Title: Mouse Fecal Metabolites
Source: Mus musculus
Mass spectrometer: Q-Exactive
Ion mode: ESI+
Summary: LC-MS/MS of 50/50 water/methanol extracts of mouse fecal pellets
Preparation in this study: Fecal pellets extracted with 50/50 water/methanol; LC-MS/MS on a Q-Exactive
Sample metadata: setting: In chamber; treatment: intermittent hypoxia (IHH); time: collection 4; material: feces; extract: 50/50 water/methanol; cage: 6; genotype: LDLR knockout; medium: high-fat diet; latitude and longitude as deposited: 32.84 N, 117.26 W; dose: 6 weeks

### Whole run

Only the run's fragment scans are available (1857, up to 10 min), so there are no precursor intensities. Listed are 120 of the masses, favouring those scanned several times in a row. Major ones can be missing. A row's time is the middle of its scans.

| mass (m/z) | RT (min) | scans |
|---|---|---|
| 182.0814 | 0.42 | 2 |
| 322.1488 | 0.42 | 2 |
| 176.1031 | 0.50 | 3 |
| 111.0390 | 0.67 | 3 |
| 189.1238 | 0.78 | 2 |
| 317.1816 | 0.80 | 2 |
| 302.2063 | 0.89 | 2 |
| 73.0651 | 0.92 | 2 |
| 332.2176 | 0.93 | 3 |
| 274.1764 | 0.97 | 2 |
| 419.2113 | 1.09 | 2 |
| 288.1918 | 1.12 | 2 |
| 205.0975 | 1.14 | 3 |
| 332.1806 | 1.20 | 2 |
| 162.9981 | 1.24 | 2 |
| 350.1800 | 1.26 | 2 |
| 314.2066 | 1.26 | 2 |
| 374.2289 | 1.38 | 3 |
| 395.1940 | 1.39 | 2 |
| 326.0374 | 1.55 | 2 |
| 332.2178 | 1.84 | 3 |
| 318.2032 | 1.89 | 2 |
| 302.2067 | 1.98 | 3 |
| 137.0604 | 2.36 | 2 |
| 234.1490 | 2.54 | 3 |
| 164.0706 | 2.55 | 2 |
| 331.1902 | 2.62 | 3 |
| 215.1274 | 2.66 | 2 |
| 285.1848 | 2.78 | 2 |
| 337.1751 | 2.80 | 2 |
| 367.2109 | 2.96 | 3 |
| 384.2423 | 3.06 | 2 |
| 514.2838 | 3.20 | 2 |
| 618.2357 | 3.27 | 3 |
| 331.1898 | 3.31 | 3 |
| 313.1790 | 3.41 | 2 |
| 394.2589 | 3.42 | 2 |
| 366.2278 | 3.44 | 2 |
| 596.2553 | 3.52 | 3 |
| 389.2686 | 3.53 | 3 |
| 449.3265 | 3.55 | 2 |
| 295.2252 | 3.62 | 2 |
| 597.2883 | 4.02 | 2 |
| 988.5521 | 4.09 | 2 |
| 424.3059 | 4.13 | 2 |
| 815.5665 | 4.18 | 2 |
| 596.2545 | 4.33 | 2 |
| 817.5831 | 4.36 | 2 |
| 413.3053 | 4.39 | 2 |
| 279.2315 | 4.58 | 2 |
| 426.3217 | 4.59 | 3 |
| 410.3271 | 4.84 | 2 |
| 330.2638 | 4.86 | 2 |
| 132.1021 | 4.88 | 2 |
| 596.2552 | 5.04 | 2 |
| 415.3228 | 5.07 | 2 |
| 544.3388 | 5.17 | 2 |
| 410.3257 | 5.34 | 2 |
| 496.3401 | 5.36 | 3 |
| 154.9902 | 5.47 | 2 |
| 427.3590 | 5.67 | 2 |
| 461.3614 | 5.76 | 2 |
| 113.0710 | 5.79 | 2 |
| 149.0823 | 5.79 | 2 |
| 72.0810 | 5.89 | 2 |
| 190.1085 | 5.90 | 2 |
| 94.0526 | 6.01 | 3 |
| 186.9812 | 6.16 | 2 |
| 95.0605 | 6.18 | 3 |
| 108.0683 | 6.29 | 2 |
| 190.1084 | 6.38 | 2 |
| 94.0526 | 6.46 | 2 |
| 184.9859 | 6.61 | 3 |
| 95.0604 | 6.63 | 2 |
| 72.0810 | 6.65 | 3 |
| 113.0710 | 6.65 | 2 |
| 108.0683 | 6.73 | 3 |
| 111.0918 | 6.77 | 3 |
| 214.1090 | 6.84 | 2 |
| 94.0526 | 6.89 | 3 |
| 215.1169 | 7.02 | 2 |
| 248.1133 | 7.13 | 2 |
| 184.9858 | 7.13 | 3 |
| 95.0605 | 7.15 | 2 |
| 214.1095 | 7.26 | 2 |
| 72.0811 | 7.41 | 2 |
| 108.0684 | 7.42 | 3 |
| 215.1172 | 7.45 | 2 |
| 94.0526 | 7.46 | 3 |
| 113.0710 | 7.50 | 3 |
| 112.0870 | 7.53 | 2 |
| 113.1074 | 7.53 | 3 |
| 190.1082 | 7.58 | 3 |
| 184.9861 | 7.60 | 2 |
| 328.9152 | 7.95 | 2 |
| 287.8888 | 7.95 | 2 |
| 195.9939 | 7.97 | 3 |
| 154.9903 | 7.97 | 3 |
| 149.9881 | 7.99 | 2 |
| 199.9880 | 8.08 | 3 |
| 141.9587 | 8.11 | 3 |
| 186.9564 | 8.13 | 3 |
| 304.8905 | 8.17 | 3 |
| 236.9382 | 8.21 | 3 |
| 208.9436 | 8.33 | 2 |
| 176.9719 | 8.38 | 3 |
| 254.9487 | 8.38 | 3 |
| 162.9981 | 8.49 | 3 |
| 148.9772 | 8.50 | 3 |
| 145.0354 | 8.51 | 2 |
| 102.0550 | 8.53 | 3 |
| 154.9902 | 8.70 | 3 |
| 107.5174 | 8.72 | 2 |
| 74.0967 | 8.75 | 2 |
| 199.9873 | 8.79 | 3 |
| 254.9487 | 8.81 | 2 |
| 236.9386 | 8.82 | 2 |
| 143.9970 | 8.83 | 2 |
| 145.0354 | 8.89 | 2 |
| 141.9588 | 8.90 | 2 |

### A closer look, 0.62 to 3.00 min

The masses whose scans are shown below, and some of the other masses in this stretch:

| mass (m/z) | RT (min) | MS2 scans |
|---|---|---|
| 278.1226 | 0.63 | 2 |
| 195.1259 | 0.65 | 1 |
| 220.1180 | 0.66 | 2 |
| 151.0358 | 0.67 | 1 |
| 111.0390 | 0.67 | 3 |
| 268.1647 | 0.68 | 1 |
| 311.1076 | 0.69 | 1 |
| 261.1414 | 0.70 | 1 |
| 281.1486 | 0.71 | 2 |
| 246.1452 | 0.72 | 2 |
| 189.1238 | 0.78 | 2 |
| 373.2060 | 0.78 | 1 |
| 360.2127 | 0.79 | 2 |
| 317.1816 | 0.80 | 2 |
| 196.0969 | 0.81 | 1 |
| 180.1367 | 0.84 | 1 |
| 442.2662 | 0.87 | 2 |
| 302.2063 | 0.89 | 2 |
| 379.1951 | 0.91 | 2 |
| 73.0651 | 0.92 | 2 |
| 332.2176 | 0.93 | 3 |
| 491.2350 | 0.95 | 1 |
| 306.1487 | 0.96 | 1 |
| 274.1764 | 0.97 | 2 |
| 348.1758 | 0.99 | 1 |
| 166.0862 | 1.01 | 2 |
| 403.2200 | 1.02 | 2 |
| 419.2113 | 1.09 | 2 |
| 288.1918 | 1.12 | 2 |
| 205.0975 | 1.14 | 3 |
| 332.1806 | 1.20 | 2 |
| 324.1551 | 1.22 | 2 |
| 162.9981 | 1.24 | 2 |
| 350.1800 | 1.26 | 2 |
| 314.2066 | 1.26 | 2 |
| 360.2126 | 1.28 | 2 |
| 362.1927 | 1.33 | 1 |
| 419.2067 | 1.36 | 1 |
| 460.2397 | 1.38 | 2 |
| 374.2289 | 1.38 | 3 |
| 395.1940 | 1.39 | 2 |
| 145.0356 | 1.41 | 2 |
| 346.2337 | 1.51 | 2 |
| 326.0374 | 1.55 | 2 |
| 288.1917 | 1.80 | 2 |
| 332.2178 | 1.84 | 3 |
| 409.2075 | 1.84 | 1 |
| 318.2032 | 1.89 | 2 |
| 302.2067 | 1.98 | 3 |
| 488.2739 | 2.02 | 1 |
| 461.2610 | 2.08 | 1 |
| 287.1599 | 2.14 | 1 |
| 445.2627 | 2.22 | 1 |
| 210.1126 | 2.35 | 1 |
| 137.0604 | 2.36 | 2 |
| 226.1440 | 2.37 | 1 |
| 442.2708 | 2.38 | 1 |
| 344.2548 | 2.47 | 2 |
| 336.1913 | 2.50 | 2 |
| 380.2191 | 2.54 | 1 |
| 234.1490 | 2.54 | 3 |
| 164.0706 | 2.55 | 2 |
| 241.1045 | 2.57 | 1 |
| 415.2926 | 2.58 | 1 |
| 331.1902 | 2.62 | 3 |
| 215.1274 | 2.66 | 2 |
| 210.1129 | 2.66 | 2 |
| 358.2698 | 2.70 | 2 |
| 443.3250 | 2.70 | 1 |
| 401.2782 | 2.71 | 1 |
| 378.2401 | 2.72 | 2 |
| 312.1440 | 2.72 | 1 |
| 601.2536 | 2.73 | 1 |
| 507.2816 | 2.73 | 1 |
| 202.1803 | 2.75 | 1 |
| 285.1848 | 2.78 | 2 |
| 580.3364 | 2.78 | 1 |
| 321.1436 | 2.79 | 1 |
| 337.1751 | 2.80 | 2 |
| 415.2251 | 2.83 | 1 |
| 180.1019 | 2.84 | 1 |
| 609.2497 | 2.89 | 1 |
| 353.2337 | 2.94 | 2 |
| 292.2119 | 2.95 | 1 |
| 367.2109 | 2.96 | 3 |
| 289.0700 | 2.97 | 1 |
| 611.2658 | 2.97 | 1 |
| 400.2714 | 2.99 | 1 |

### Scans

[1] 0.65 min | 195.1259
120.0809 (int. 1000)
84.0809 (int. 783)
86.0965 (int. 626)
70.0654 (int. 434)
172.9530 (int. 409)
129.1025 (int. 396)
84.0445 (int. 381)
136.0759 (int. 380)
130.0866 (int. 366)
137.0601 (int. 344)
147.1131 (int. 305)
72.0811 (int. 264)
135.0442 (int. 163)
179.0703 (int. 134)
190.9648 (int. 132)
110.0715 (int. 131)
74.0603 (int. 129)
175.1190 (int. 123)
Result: Precursor loses HF to 175.1190. Small ions: 120.0809 C8H10N+, 86.0965 C5H12N+, 84.0809 C5H10N+, 84.0445 C4H6NO+, 74.0603 C3H8NO+, 72.0811 C4H10N+, 70.0654 C4H8N+. Possible markers: 120.0809 (phenylalanine immonium), 86.0965 (leucine or isoleucine immonium), 84.0809 (lysine or pipecolate immonium). Formula: undetermined. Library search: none.

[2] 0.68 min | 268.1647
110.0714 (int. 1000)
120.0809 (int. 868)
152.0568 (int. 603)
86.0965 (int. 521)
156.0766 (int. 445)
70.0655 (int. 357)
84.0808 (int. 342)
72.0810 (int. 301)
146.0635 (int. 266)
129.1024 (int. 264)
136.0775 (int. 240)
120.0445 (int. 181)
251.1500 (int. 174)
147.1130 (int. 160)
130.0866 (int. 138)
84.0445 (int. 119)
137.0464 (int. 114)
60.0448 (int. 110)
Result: Ion C13H22N3O3+, likely [M+H]+ of C13H21N3O3; structure open. Class: Carboxylic acids and derivatives.
Peaks: 156.0766 = C6H10N3O2+; 147.1130 = C6H15N2O2+; 137.0464 = C7H7NO2+•; 130.0866 = C6H12NO2+; 129.1024 = C6H13N2O+; 120.0809 = C8H10N+; 120.0445 = C7H6NO+; 110.0714 = C5H8N3+; 86.0965 = C5H12N+; 84.0808 = C5H10N+; 84.0445 = C4H6NO+; 72.0810 = C4H10N+; 70.0655 = C4H8N+; 60.0448 = C2H6NO+

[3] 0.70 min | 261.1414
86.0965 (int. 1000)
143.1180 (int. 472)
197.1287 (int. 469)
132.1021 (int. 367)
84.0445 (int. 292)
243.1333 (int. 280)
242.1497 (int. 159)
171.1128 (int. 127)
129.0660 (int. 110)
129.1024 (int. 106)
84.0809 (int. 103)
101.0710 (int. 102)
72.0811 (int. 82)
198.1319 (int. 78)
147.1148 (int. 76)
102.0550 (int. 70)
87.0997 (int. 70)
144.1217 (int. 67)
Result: Small ions: 86.0965 C5H12N+, 84.0809 C5H10N+, 72.0811 C4H10N+. Possible markers: 86.0965 (leucine or isoleucine immonium). Formula: undetermined. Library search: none.

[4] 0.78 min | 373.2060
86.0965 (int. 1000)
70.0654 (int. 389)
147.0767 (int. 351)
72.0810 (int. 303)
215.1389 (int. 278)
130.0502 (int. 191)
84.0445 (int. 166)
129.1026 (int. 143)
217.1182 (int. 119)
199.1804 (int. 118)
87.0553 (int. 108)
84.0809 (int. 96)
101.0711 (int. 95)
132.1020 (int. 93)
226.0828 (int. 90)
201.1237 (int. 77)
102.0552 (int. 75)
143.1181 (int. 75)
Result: Ion C16H29N4O6+, likely [M+H]+ of C16H28N4O6; structure open.
Peaks: 226.0828 = C9H12N3O4+; 217.1182 = C9H17N2O4+; 215.1389 = C10H19N2O3+; 201.1237 = C9H17N2O3+; 199.1804 = C11H23N2O+; 147.0767 = C5H11N2O3+; 143.1181 = C7H15N2O+; 132.1020 = C6H14NO2+; 130.0502 = C5H8NO3+; 129.1026 = C6H13N2O+; 102.0552 = C4H8NO2+; 101.0711 = C4H9N2O+; 87.0553 = C3H7N2O+; 86.0965 = C5H12N+; 84.0809 = C5H10N+; 84.0445 = C4H6NO+; 72.0810 = C4H10N+; 70.0654 = C4H8N+

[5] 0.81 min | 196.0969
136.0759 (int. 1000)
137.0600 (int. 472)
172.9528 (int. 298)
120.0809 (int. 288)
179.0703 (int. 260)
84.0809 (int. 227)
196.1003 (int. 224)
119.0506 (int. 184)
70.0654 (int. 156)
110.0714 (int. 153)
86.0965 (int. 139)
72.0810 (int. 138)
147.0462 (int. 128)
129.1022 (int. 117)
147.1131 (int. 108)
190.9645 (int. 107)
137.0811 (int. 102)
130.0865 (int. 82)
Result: Tentatively Tyrosine methyl ester, COC(=O)C(N)Cc1ccc(O)cc1 (C10H13NO3, [M+H]+).
Peaks: 179.0703 = C10H11O3+ (loss of NH3); 137.0600 = C8H9O2+ (loss of C2H5NO); 136.0759 = C8H10NO+ (loss of C2H4O2); 130.0865 = C6H12NO2+ (loss of C4H2O); 120.0809 = C8H10N+ (loss of C2H4O3); 84.0809 = C5H10N+; 72.0810 = C4H10N+; 70.0654 = C4H8N+
Ranked candidates for C10H13NO3 [M+H]+: Tyrosine methyl ester, COC(=O)C(N)Cc1ccc(O)cc1: 0.57; something else: 0.43

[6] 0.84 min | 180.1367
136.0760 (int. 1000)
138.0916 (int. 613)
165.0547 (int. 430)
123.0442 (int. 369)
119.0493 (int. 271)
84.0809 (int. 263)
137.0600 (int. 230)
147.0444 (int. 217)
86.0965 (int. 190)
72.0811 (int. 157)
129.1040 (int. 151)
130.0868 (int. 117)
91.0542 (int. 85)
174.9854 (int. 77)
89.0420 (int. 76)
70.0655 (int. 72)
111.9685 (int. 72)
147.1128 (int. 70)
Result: Small ions: 91.0542 C7H7+, 86.0965 C5H12N+, 84.0809 C5H10N+, 72.0811 C4H10N+, 70.0655 C4H8N+. Possible markers: 86.0965 (leucine or isoleucine immonium), 84.0809 (lysine or pipecolate immonium). Formula: undetermined. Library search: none.

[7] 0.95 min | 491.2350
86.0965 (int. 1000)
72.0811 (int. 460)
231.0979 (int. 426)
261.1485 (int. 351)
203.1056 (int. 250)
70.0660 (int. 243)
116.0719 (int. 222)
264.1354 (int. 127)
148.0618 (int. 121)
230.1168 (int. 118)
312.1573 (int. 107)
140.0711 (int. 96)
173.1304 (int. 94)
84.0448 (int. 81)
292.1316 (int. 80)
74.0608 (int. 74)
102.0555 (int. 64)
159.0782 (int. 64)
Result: Ion C20H35N4O10+, likely [M+H]+ of C20H34N4O10; structure open. Class: Polypeptides. A better scan would help confirm this.
Peaks: 264.1354 = C13H18N3O3+; 261.1485 = C16H21O3+; 231.0979 = C9H15N2O5+; 230.1168 = C14H16NO2+; 140.0711 = C7H10NO2+; 102.0555 = C4H8NO2+; 86.0965 = C5H12N+; 84.0448 = C4H6NO+; 74.0608 = C3H8NO+; 72.0811 = C4H10N+; 70.0660 = C4H8N+

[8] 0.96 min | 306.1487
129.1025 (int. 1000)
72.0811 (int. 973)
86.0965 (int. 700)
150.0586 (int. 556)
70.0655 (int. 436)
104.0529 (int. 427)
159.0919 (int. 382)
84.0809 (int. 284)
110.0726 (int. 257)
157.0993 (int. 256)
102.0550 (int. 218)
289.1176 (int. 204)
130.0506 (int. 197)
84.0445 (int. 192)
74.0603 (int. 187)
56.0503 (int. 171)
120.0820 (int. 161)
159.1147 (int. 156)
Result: Small ions: 159.0919 C10H11N2+, 130.0506 C5H8NO3+, 120.0820 C8H10N+, 102.0550 C4H8NO2+, 86.0965 C5H12N+, 84.0809 C5H10N+, 84.0445 C4H6NO+, 74.0603 C3H8NO+, 72.0811 C4H10N+, 70.0655 C4H8N+, 56.0503 C3H6N+. Possible markers: 159.0919 (tryptophan immonium), 120.0820 (phenylalanine immonium), 86.0965 (leucine or isoleucine immonium). Tentative formulas, best first: C12H24N3O4S+ 0.10. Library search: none.

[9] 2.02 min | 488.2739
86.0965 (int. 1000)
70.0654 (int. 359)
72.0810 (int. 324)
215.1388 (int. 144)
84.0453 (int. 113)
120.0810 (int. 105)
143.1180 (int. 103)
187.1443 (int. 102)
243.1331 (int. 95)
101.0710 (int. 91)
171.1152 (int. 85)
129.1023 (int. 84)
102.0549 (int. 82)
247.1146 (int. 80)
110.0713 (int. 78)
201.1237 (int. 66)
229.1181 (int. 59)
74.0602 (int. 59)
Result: Ion C21H38N5O8+, likely [M+H]+ of C21H37N5O8; structure open.
Peaks: 243.1331 = C11H19N2O4+; 229.1181 = C10H17N2O4+; 215.1388 = C10H19N2O3+; 201.1237 = C9H17N2O3+; 187.1443 = C9H19N2O2+; 143.1180 = C7H15N2O+; 129.1023 = C6H13N2O+; 120.0810 = C8H10N+; 110.0713 = C5H8N3+; 102.0549 = C4H8NO2+; 101.0710 = C4H9N2O+; 86.0965 = C5H12N+; 84.0453 = C4H6NO+; 74.0602 = C3H8NO+; 72.0810 = C4H10N+; 70.0654 = C4H8N+

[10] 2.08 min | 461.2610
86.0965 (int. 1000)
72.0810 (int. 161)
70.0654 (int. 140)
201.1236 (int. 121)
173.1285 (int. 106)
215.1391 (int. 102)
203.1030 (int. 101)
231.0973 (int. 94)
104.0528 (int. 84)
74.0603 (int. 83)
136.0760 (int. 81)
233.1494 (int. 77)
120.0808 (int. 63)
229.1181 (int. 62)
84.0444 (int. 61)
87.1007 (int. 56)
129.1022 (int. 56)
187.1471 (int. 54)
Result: Ion C20H37N4O8+, likely [M+H]+ of C20H36N4O8; structure open.
Peaks: 233.1494 = C10H21N2O4+; 231.0973 = C9H15N2O5+; 229.1181 = C10H17N2O4+; 215.1391 = C10H19N2O3+; 203.1030 = C8H15N2O4+; 201.1236 = C9H17N2O3+; 187.1471 = C14H19+; 173.1285 = C8H17N2O2+; 136.0760 = C8H10NO+; 129.1022 = C6H13N2O+; 120.0808 = C8H10N+; 86.0965 = C5H12N+; 84.0444 = C4H6NO+; 74.0603 = C3H8NO+; 72.0810 = C4H10N+; 70.0654 = C4H8N+

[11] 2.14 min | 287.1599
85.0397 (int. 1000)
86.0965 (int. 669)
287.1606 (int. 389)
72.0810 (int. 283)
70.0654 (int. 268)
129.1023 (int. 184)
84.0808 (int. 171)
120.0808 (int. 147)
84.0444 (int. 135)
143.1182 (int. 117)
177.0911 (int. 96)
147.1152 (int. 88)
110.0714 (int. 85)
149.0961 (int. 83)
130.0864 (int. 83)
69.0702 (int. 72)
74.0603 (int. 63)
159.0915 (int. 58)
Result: Composition C13H23N2O5+; not identified further. Class: Carboxylic acids and derivatives.
Peaks: 287.1606 = C13H23N2O5+ precursor; 177.0911 = C11H13O2+; 159.0915 = C10H11N2+; 149.0961 = C10H13O+; 143.1182 = C7H15N2O+; 130.0864 = C6H12NO2+; 129.1023 = C6H13N2O+; 120.0808 = C8H10N+; 86.0965 = C5H12N+; 85.0397 = C3H5N2O+; 84.0808 = C5H10N+; 84.0444 = C4H6NO+; 74.0603 = C3H8NO+; 72.0810 = C4H10N+; 70.0654 = C4H8N+; 69.0702 = C5H9+

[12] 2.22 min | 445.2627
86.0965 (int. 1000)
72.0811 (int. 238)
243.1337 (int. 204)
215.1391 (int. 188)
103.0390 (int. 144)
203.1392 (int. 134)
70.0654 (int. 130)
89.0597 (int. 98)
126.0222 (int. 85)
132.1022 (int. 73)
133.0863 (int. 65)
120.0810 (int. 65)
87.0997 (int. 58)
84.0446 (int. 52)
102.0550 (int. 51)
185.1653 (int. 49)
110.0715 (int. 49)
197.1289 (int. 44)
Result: Ion C20H37N4O7+, likely [M+H]+ of C20H36N4O7; structure open.
Peaks: 243.1337 = C11H19N2O4+; 215.1391 = C10H19N2O3+; 203.1392 = C9H19N2O3+; 197.1289 = C10H17N2O2+; 185.1653 = C10H21N2O+; 133.0863 = C6H13O3+; 132.1022 = C6H14NO2+; 120.0810 = C8H10N+; 110.0715 = C5H8N3+; 103.0390 = C4H7O3+; 102.0550 = C4H8NO2+; 89.0597 = C4H9O2+; 86.0965 = C5H12N+; 84.0446 = C4H6NO+; 72.0811 = C4H10N+; 70.0654 = C4H8N+
Ranked candidates for C20H36N4O7 [M+H]+: CCC(C)C(NC(=O)C(C)NC(=O)C(CCC(=O)O)NC(=O)C(N)CC(C)C)C(=O)O (in silico): 0.10; something else: 0.90

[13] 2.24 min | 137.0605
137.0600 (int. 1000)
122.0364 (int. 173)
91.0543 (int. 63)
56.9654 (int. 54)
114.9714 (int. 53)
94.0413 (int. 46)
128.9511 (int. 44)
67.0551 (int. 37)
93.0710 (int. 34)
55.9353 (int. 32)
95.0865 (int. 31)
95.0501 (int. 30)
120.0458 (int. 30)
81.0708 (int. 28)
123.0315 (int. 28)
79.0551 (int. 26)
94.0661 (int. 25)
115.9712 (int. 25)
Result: Composition C8H9O2+; not identified further.
Peaks: 137.0600 = C8H9O2+ precursor; 122.0364 = C7H6O2+•; 95.0501 = C6H7O+ (loss of C2H2O); 94.0413 = C6H6O+•; 93.0710 = C7H9+ (loss of CO2); 91.0543 = C7H7+ (loss of CH2O2); 81.0708 = C6H9+ (loss of C2O2); 79.0551 = C6H7+ (loss of C2H2O2); 67.0551 = C5H7+ (loss of C3H2O2)

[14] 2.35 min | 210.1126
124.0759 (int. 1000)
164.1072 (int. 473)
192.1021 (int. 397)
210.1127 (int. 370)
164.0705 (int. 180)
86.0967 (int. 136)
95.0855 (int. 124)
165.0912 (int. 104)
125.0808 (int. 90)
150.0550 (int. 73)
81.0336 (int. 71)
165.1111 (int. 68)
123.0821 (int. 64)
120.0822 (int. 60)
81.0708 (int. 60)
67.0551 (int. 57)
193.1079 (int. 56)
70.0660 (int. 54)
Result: Composition C11H16NO3+; not identified further.
Peaks: 210.1127 = C11H16NO3+ precursor; 192.1021 = C11H14NO2+ (loss of H2O); 165.0912 = C10H13O2+ (loss of CH3NO); 164.1072 = C10H14NO+ (loss of CH2O2); 164.0705 = C9H10NO2+ (loss of C2H6O); 150.0550 = C8H8NO2+ (loss of C3H8O); 124.0759 = C7H10NO+ (loss of C4H6O2); 95.0855 = C7H11+; 86.0967 = C5H12N+; 81.0708 = C6H9+; 81.0336 = C5H5O+; 70.0660 = C4H8N+; 67.0551 = C5H7+

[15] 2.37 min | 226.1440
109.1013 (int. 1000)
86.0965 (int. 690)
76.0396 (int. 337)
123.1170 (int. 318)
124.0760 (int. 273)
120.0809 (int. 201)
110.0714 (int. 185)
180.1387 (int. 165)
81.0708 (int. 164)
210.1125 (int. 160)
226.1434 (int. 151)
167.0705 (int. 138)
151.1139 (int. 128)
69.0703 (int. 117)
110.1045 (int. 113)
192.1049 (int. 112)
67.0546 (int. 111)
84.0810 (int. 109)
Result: Composition C12H20NO3+; not identified further. Class: Carboxylic acids and derivatives.
Peaks: 226.1434 = C12H20NO3+ precursor; 210.1125 = C11H16NO3+ (loss of CH4); 180.1387 = C11H18NO+ (loss of CH2O2); 167.0705 = C9H11O3+ (loss of C3H9N); 124.0760 = C7H10NO+; 123.1170 = C9H15+; 120.0809 = C8H10N+; 109.1013 = C8H13+; 86.0965 = C5H12N+; 84.0810 = C5H10N+; 81.0708 = C6H9+; 76.0396 = C2H6NO2+; 69.0703 = C5H9+; 67.0546 = C5H7+

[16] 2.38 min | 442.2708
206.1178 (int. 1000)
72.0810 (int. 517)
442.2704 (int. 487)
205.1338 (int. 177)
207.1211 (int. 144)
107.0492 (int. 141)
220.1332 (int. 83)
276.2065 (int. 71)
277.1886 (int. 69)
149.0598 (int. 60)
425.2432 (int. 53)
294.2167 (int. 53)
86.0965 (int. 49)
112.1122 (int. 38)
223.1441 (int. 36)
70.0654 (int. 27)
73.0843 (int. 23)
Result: Ion C25H36N3O4+, likely [M+H]+ of C25H35N3O4; structure open. Class: Phenols.
Peaks: 442.2704 = C25H36N3O4+ precursor; 425.2432 = C25H33N2O4+ (loss of NH3); 294.2167 = C16H28N3O2+; 276.2065 = C16H26N3O+; 220.1332 = C13H18NO2+; 206.1178 = C12H16NO2+; 205.1338 = C12H17N2O+; 149.0598 = C9H9O2+; 107.0492 = C7H7O+; 86.0965 = C5H12N+; 72.0810 = C4H10N+
Ranked candidates for C25H35N3O4 [M+H]+: NCCCCN(CCCNC(=O)CCc1ccc(O)cc1)C(=O)CCc1ccc(O)cc1 (in silico): 0.17; O=C(CCc1ccc(O)cc1)NCCCCNCCCNC(=O)CCc1ccc(O)cc1 (in silico): 0.03; something else: 0.80

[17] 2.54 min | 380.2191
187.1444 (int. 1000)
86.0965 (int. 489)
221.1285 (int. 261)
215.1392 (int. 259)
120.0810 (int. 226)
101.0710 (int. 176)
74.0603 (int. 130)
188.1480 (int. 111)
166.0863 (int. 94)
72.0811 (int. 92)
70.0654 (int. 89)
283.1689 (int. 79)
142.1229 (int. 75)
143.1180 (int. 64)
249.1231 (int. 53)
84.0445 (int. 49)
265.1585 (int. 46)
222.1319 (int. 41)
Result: Ion C19H30N3O5+, likely [M+H]+ of C19H29N3O5; structure open. Class: Polypeptides.
Peaks: 249.1231 = C13H17N2O3+; 221.1285 = C12H17N2O2+; 215.1392 = C10H19N2O3+; 187.1444 = C9H19N2O2+; 166.0863 = C9H12NO2+; 143.1180 = C7H15N2O+; 142.1229 = C8H16NO+; 120.0810 = C8H10N+; 101.0710 = C4H9N2O+; 86.0965 = C5H12N+; 84.0445 = C4H6NO+; 74.0603 = C3H8NO+; 72.0811 = C4H10N+; 70.0654 = C4H8N+
Ranked candidates for C19H29N3O5 [M+H]+: Thr-Ile-Phe, CCC(C)C(NC(=O)C(N)C(C)O)C(=O)NC(Cc1ccccc1)C(=O)O: 0.44; Thr-Leu-Phe, CC(C)CC(NC(=O)C(N)C(C)O)C(=O)NC(Cc1ccccc1)C(=O)O: 0.07; something else: 0.49

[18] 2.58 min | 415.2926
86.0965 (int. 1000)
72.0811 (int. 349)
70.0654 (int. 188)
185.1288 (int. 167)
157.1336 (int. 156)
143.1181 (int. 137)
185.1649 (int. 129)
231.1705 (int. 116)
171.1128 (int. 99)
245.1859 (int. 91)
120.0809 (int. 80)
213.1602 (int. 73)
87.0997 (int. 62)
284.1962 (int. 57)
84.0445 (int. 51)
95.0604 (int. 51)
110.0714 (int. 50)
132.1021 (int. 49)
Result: Ion C20H39N4O5+, likely [M+H]+ of C20H38N4O5; structure open. Class: Polypeptides.
Peaks: 284.1962 = C14H26N3O3+; 245.1859 = C12H25N2O3+; 231.1705 = C11H23N2O3+; 213.1602 = C11H21N2O2+; 185.1649 = C10H21N2O+; 185.1288 = C9H17N2O2+; 171.1128 = C8H15N2O2+; 157.1336 = C8H17N2O+; 143.1181 = C7H15N2O+; 132.1021 = C6H14NO2+; 120.0809 = C8H10N+; 110.0714 = C5H8N3+; 95.0604 = C5H7N2+; 86.0965 = C5H12N+; 84.0445 = C4H6NO+; 72.0811 = C4H10N+; 70.0654 = C4H8N+
Ranked candidates for C20H38N4O5 [M+H]+: CCC(C)C(NC(=O)C(NC(=O)C(NC(=O)C(C)N)C(C)CC)C(C)C)C(=O)O (in silico): 0.07; CCC(C)C(NC(=O)C(C)N)C(=O)NC(C(=O)NC(CC(C)C)C(=O)O)C(C)C (in silico): 0.03; something else: 0.90

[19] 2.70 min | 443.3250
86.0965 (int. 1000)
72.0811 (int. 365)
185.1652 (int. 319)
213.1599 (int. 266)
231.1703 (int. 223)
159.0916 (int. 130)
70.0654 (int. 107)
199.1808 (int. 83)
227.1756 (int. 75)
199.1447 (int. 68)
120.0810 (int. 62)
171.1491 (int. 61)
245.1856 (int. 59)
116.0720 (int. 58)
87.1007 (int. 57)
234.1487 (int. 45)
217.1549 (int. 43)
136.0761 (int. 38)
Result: Ion C22H43N4O5+, likely [M+H]+ of C22H42N4O5; structure open. Class: Polypeptides.
Peaks: 245.1856 = C12H25N2O3+; 234.1487 = C14H20NO2+; 231.1703 = C11H23N2O3+; 227.1756 = C12H23N2O2+; 217.1549 = C10H21N2O3+; 213.1599 = C11H21N2O2+; 199.1808 = C11H23N2O+; 199.1447 = C10H19N2O2+; 185.1652 = C10H21N2O+; 171.1491 = C9H19N2O+; 159.0916 = C10H11N2+; 120.0810 = C8H10N+; 86.0965 = C5H12N+; 72.0811 = C4H10N+; 70.0654 = C4H8N+

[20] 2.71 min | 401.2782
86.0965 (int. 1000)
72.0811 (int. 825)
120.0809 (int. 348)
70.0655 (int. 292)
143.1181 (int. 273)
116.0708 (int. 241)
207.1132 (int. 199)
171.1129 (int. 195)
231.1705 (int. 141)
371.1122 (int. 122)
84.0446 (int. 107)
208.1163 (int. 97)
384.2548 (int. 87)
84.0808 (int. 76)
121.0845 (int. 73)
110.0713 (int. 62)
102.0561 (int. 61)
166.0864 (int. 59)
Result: Ion C19H37N4O5+, likely [M+H]+ of C19H36N4O5; structure open. Class: Polypeptides.
Peaks: 231.1705 = C11H23N2O3+; 207.1132 = C11H15N2O2+; 171.1129 = C8H15N2O2+; 166.0864 = C9H12NO2+; 143.1181 = C7H15N2O+; 120.0809 = C8H10N+; 116.0708 = C5H10NO2+; 110.0713 = C5H8N3+; 102.0561 = C4H8NO2+; 86.0965 = C5H12N+; 84.0808 = C5H10N+; 84.0446 = C4H6NO+; 72.0811 = C4H10N+; 70.0655 = C4H8N+

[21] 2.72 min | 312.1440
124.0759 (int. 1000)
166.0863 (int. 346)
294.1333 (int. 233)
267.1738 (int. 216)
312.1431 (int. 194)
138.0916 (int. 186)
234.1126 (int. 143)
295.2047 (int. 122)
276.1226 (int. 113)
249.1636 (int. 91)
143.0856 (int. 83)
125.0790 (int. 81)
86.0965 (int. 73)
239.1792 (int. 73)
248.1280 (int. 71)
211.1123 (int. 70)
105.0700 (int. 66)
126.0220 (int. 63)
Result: Composition C15H22NO6+; not identified further.
Peaks: 312.1431 = C15H22NO6+ precursor; 294.1333 = C15H20NO5+ (loss of H2O); 276.1226 = C15H18NO4+ (loss of 2 H2O); 248.1280 = C14H18NO3+ (loss of CH2O2 + H2O); 234.1126 = C13H16NO3+ (loss of C2H6O3); 166.0863 = C9H12NO2+; 143.0856 = C11H11+; 138.0916 = C8H12NO+; 124.0759 = C7H10NO+; 105.0700 = C8H9+; 86.0965 = C5H12N+
Ranked candidates for C15H21NO6 [M+H]+: Domoic acid, CC(=CC=CC(C)C(=O)O)C1CNC(C(=O)O)C1CC(=O)O: 0.14; something else: 0.86

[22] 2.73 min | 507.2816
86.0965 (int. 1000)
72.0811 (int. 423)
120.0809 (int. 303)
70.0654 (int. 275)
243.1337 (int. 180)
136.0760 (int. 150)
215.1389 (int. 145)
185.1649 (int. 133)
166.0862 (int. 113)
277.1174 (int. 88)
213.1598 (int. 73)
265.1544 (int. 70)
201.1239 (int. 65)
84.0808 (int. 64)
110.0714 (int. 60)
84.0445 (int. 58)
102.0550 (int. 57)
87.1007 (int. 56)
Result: Ion C25H39N4O7+, likely [M+H]+ of C25H38N4O7; structure open.
Peaks: 277.1174 = C14H17N2O4+; 265.1544 = C14H21N2O3+; 243.1337 = C11H19N2O4+; 215.1389 = C10H19N2O3+; 213.1598 = C11H21N2O2+; 201.1239 = C9H17N2O3+; 185.1649 = C10H21N2O+; 166.0862 = C9H12NO2+; 136.0760 = C8H10NO+; 120.0809 = C8H10N+; 110.0714 = C5H8N3+; 102.0550 = C4H8NO2+; 86.0965 = C5H12N+; 84.0808 = C5H10N+; 84.0445 = C4H6NO+; 72.0811 = C4H10N+; 70.0654 = C4H8N+

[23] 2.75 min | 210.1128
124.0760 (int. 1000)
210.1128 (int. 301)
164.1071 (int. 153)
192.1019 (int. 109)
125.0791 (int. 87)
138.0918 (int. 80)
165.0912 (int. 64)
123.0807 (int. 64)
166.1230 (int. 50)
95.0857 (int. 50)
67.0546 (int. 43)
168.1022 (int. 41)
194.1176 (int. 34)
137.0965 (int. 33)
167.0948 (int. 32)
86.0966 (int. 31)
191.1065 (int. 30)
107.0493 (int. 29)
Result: Ion C11H16NO3+, likely [M+H]+ of C11H15NO3; structure open.
Peaks: 210.1128 = C11H16NO3+ precursor; 192.1019 = C11H14NO2+ (loss of H2O); 168.1022 = C9H14NO2+ (loss of C2H2O); 166.1230 = C10H16NO+ (loss of CO2); 165.0912 = C10H13O2+ (loss of CH3NO); 164.1071 = C10H14NO+ (loss of CH2O2); 138.0918 = C8H12NO+ (loss of C3H4O2); 124.0760 = C7H10NO+ (loss of C4H6O2); 123.0807 = C8H11O+ (loss of C3H5NO2); 95.0857 = C7H11+; 67.0546 = C5H7+

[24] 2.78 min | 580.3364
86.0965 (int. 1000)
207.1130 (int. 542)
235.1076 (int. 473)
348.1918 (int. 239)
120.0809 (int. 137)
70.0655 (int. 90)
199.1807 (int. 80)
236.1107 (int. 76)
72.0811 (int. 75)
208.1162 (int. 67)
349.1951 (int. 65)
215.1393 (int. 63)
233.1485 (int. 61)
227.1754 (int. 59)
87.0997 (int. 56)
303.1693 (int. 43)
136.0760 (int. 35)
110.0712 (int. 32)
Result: Ion C28H46N5O8+, likely [M+H]+ of C28H45N5O8; structure open.
Peaks: 348.1918 = C18H26N3O4+; 235.1076 = C12H15N2O3+; 227.1754 = C12H23N2O2+; 215.1393 = C10H19N2O3+; 207.1130 = C11H15N2O2+; 199.1807 = C11H23N2O+; 120.0809 = C8H10N+; 86.0965 = C5H12N+; 72.0811 = C4H10N+; 70.0655 = C4H8N+

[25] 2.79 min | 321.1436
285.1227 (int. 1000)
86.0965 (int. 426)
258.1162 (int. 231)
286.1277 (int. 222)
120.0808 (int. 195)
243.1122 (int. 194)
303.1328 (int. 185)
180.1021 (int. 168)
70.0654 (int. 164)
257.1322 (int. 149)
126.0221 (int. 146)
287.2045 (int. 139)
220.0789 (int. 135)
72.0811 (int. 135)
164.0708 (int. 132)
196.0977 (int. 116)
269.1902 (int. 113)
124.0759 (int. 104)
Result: Composition C16H21N2O5+; not identified further.
Peaks: 303.1328 = C16H19N2O4+ (loss of H2O); 285.1227 = C16H17N2O3+ (loss of 2 H2O); 243.1122 = C14H15N2O2+ (loss of C2H6O3); 196.0977 = C10H14NO3+; 180.1021 = C10H14NO2+; 164.0708 = C9H10NO2+; 124.0759 = C7H10NO+; 120.0808 = C8H10N+; 86.0965 = C5H12N+; 72.0811 = C4H10N+; 70.0654 = C4H8N+

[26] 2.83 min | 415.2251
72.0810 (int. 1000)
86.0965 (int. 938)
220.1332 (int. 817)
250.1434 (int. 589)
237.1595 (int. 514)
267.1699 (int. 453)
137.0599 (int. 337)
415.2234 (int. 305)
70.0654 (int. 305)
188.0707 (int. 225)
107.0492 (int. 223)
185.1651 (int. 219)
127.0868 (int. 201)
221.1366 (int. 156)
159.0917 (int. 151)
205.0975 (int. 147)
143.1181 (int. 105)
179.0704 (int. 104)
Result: Ion C23H31N2O5+, likely [M+H]+ of C23H30N2O5; structure open.
Peaks: 415.2234 = C23H31N2O5+ precursor; 267.1699 = C14H23N2O3+; 250.1434 = C14H20NO3+; 237.1595 = C13H21N2O2+; 220.1332 = C13H18NO2+; 205.0975 = C11H13N2O2+; 188.0707 = C11H10NO2+; 185.1651 = C10H21N2O+; 179.0704 = C10H11O3+; 159.0917 = C10H11N2+; 143.1181 = C7H15N2O+; 137.0599 = C8H9O2+; 127.0868 = C6H11N2O+; 107.0492 = C7H7O+; 86.0965 = C5H12N+; 72.0810 = C4H10N+; 70.0654 = C4H8N+
Ranked candidates for C23H30N2O5 [M+H]+: COc1cc(CCC(=O)NCCCCNC(=O)CCc2ccc(O)cc2)ccc1O (in silico): 0.21; something else: 0.79

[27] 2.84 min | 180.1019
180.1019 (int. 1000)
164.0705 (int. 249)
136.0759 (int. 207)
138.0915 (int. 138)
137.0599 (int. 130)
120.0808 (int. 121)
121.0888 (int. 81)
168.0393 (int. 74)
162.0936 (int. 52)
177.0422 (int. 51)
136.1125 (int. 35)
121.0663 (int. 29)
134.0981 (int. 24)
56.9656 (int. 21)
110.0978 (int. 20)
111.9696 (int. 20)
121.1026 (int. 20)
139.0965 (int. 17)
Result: Composition C10H14NO2+; not identified further. Possibly formed in the source.
Peaks: 180.1019 = C10H14NO2+ precursor; 164.0705 = C9H10NO2+ (loss of CH4); 138.0915 = C8H12NO+ (loss of C2H2O); 137.0599 = C8H9O2+ (loss of C2H5N); 136.1125 = C9H14N+ (loss of CO2); 136.0759 = C8H10NO+ (loss of C2H4O); 121.0888 = C8H11N+•; 120.0808 = C8H10N+ (loss of C2H4O2)

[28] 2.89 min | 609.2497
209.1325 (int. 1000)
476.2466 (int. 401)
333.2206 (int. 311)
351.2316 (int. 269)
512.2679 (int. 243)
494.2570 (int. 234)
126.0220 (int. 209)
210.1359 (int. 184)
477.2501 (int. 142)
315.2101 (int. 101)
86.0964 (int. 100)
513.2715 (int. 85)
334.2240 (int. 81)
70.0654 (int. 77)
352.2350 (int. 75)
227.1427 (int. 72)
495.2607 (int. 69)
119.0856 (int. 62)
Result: Ion C26H45N2O10S2+, likely [M+NH4]+ of C26H41NO10S2; structure open. Class: Steroids and steroid derivatives.
Peaks: 512.2679 = C26H42NO7S+ (loss of H3NO3S); 476.2466 = C22H38NO10+; 227.1427 = C16H19O+; 126.0220 = C2H8NO3S+; 119.0856 = C9H11+; 86.0964 = C5H12N+; 70.0654 = C4H8N+

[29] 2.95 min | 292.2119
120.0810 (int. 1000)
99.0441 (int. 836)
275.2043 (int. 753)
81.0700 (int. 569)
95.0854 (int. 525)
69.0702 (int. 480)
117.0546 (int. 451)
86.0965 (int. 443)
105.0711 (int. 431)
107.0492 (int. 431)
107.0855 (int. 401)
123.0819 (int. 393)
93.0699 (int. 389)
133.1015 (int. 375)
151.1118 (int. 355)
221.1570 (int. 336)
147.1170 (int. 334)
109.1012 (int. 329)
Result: Composition C14H30NO5+; not identified further. Another ion of the same compound would help confirm this.
Peaks: 151.1118 = C10H15O+; 147.1170 = C11H15+; 133.1015 = C10H13+; 120.0810 = C8H10N+; 117.0546 = C5H9O3+; 109.1012 = C8H13+; 107.0855 = C8H11+; 107.0492 = C7H7O+; 105.0711 = C8H9+; 99.0441 = C5H7O2+; 95.0854 = C7H11+; 93.0699 = C7H9+; 86.0965 = C5H12N+; 81.0700 = C6H9+; 69.0702 = C5H9+

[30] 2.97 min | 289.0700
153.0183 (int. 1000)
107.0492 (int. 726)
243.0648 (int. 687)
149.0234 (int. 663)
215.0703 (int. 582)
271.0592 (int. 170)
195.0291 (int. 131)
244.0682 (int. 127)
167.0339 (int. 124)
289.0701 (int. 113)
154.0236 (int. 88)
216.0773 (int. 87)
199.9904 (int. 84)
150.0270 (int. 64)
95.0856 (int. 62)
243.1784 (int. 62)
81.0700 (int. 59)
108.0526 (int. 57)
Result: [M+H]+ of Dihydrokaempferol (C15H12O6); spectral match. O=C1c2c(O)cc(O)cc2OC(c2ccc(O)cc2)C1O. (Flavonoids).
Peaks: 289.0701 = C15H13O6+ precursor; 271.0592 = C15H11O5+ (loss of H2O); 243.0648 = C14H11O4+ (loss of CH2O2); 215.0703 = C13H11O3+ (loss of C2H2O3); 195.0291 = C9H7O5+ from *C1Oc2cc(O)cc(O)c2C(=O)C1O; 167.0339 = C8H7O4+; 153.0183 = C7H5O4+; 149.0234 = C8H5O3+; 107.0492 = C7H7O+

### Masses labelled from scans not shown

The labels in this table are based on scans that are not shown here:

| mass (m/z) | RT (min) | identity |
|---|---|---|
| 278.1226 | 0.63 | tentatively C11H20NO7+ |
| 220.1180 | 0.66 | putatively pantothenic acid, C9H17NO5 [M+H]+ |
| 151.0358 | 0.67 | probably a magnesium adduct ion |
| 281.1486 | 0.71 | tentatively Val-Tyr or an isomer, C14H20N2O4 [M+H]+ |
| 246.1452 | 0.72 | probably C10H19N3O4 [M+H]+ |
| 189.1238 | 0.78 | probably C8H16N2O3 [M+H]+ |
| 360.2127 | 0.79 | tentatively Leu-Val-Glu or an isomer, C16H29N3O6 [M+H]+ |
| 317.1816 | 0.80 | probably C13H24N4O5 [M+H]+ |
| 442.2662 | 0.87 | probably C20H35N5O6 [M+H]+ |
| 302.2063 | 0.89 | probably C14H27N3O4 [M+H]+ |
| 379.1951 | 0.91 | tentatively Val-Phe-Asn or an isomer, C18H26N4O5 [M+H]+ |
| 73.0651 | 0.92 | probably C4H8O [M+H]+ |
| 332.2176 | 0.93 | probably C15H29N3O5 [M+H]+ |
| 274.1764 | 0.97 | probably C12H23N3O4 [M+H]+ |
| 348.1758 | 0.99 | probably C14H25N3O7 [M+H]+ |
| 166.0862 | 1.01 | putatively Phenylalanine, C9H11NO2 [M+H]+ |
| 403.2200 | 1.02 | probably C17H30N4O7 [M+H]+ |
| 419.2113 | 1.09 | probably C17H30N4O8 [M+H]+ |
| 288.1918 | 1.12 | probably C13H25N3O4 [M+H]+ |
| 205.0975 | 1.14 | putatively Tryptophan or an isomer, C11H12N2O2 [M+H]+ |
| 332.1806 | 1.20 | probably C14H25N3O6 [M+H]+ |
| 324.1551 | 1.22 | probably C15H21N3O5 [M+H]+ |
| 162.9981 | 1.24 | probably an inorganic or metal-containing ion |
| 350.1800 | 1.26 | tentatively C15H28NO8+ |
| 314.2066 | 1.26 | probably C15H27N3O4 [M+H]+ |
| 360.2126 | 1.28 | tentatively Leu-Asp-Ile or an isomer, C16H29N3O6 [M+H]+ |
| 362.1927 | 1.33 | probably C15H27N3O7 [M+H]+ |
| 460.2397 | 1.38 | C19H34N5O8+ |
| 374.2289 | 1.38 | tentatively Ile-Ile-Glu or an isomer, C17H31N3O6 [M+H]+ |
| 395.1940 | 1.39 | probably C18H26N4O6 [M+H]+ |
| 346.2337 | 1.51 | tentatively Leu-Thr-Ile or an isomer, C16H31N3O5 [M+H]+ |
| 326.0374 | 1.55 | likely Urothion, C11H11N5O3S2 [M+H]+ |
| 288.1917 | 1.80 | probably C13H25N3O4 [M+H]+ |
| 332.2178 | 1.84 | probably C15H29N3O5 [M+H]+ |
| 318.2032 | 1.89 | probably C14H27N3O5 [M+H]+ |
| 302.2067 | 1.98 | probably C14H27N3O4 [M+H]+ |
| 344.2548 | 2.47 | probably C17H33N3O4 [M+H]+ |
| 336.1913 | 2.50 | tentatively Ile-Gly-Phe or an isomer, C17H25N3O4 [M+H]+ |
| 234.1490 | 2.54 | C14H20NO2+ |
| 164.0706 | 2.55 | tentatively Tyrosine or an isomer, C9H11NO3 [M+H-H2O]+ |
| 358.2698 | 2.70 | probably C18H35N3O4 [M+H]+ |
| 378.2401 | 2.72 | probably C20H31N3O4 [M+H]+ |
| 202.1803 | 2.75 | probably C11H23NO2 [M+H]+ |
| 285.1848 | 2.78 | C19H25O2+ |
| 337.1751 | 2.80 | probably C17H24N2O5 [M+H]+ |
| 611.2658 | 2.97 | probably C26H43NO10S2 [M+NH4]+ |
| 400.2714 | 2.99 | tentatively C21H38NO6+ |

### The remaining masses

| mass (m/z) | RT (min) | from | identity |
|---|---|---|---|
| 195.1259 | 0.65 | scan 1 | unlabelled |
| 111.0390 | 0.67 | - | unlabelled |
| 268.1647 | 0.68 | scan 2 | probably C13H21N3O3 [M+H]+ |
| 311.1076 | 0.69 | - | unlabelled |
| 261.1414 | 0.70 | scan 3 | unlabelled |
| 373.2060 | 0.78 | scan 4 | probably C16H28N4O6 [M+H]+ |
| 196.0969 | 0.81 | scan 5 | tentatively Tyrosine methyl ester, C10H13NO3 [M+H]+ |
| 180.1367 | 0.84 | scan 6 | unlabelled |
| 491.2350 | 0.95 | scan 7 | probably C20H34N4O10 [M+H]+ |
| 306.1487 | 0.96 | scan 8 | unlabelled |
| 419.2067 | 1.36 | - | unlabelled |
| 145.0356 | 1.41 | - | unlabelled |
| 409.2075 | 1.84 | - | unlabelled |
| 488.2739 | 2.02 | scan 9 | probably C21H37N5O8 [M+H]+ |
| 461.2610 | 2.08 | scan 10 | probably C20H36N4O8 [M+H]+ |
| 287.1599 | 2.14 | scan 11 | C13H23N2O5+ |
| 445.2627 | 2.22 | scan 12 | probably C20H36N4O7 [M+H]+ |
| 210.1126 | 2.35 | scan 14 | C11H16NO3+ |
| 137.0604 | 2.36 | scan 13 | C8H9O2+ |
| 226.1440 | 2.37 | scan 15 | C12H20NO3+ |
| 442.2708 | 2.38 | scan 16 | probably C25H35N3O4 [M+H]+ |
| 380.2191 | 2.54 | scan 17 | probably C19H29N3O5 [M+H]+ |
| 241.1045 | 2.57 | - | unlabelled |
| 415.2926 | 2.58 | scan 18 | probably C20H38N4O5 [M+H]+ |
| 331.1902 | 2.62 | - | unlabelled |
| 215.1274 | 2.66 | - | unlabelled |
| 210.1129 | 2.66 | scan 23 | probably C11H15NO3 [M+H]+ |
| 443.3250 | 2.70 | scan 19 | probably C22H42N4O5 [M+H]+ |
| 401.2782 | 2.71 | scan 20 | probably C19H36N4O5 [M+H]+ |
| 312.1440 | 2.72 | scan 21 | C15H22NO6+ |
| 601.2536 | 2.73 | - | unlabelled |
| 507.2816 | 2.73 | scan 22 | probably C25H38N4O7 [M+H]+ |
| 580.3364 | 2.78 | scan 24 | probably C28H45N5O8 [M+H]+ |
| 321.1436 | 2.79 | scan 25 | C16H21N2O5+ |
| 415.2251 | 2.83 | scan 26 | probably C23H30N2O5 [M+H]+ |
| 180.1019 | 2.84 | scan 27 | C10H14NO2+ |
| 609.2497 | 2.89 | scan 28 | probably C26H41NO10S2 [M+NH4]+ |
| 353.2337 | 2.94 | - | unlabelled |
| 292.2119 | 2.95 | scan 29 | probably C14H30NO5+ |
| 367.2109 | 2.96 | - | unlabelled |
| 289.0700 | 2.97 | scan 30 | putatively Dihydrokaempferol, C15H12O6 [M+H]+ |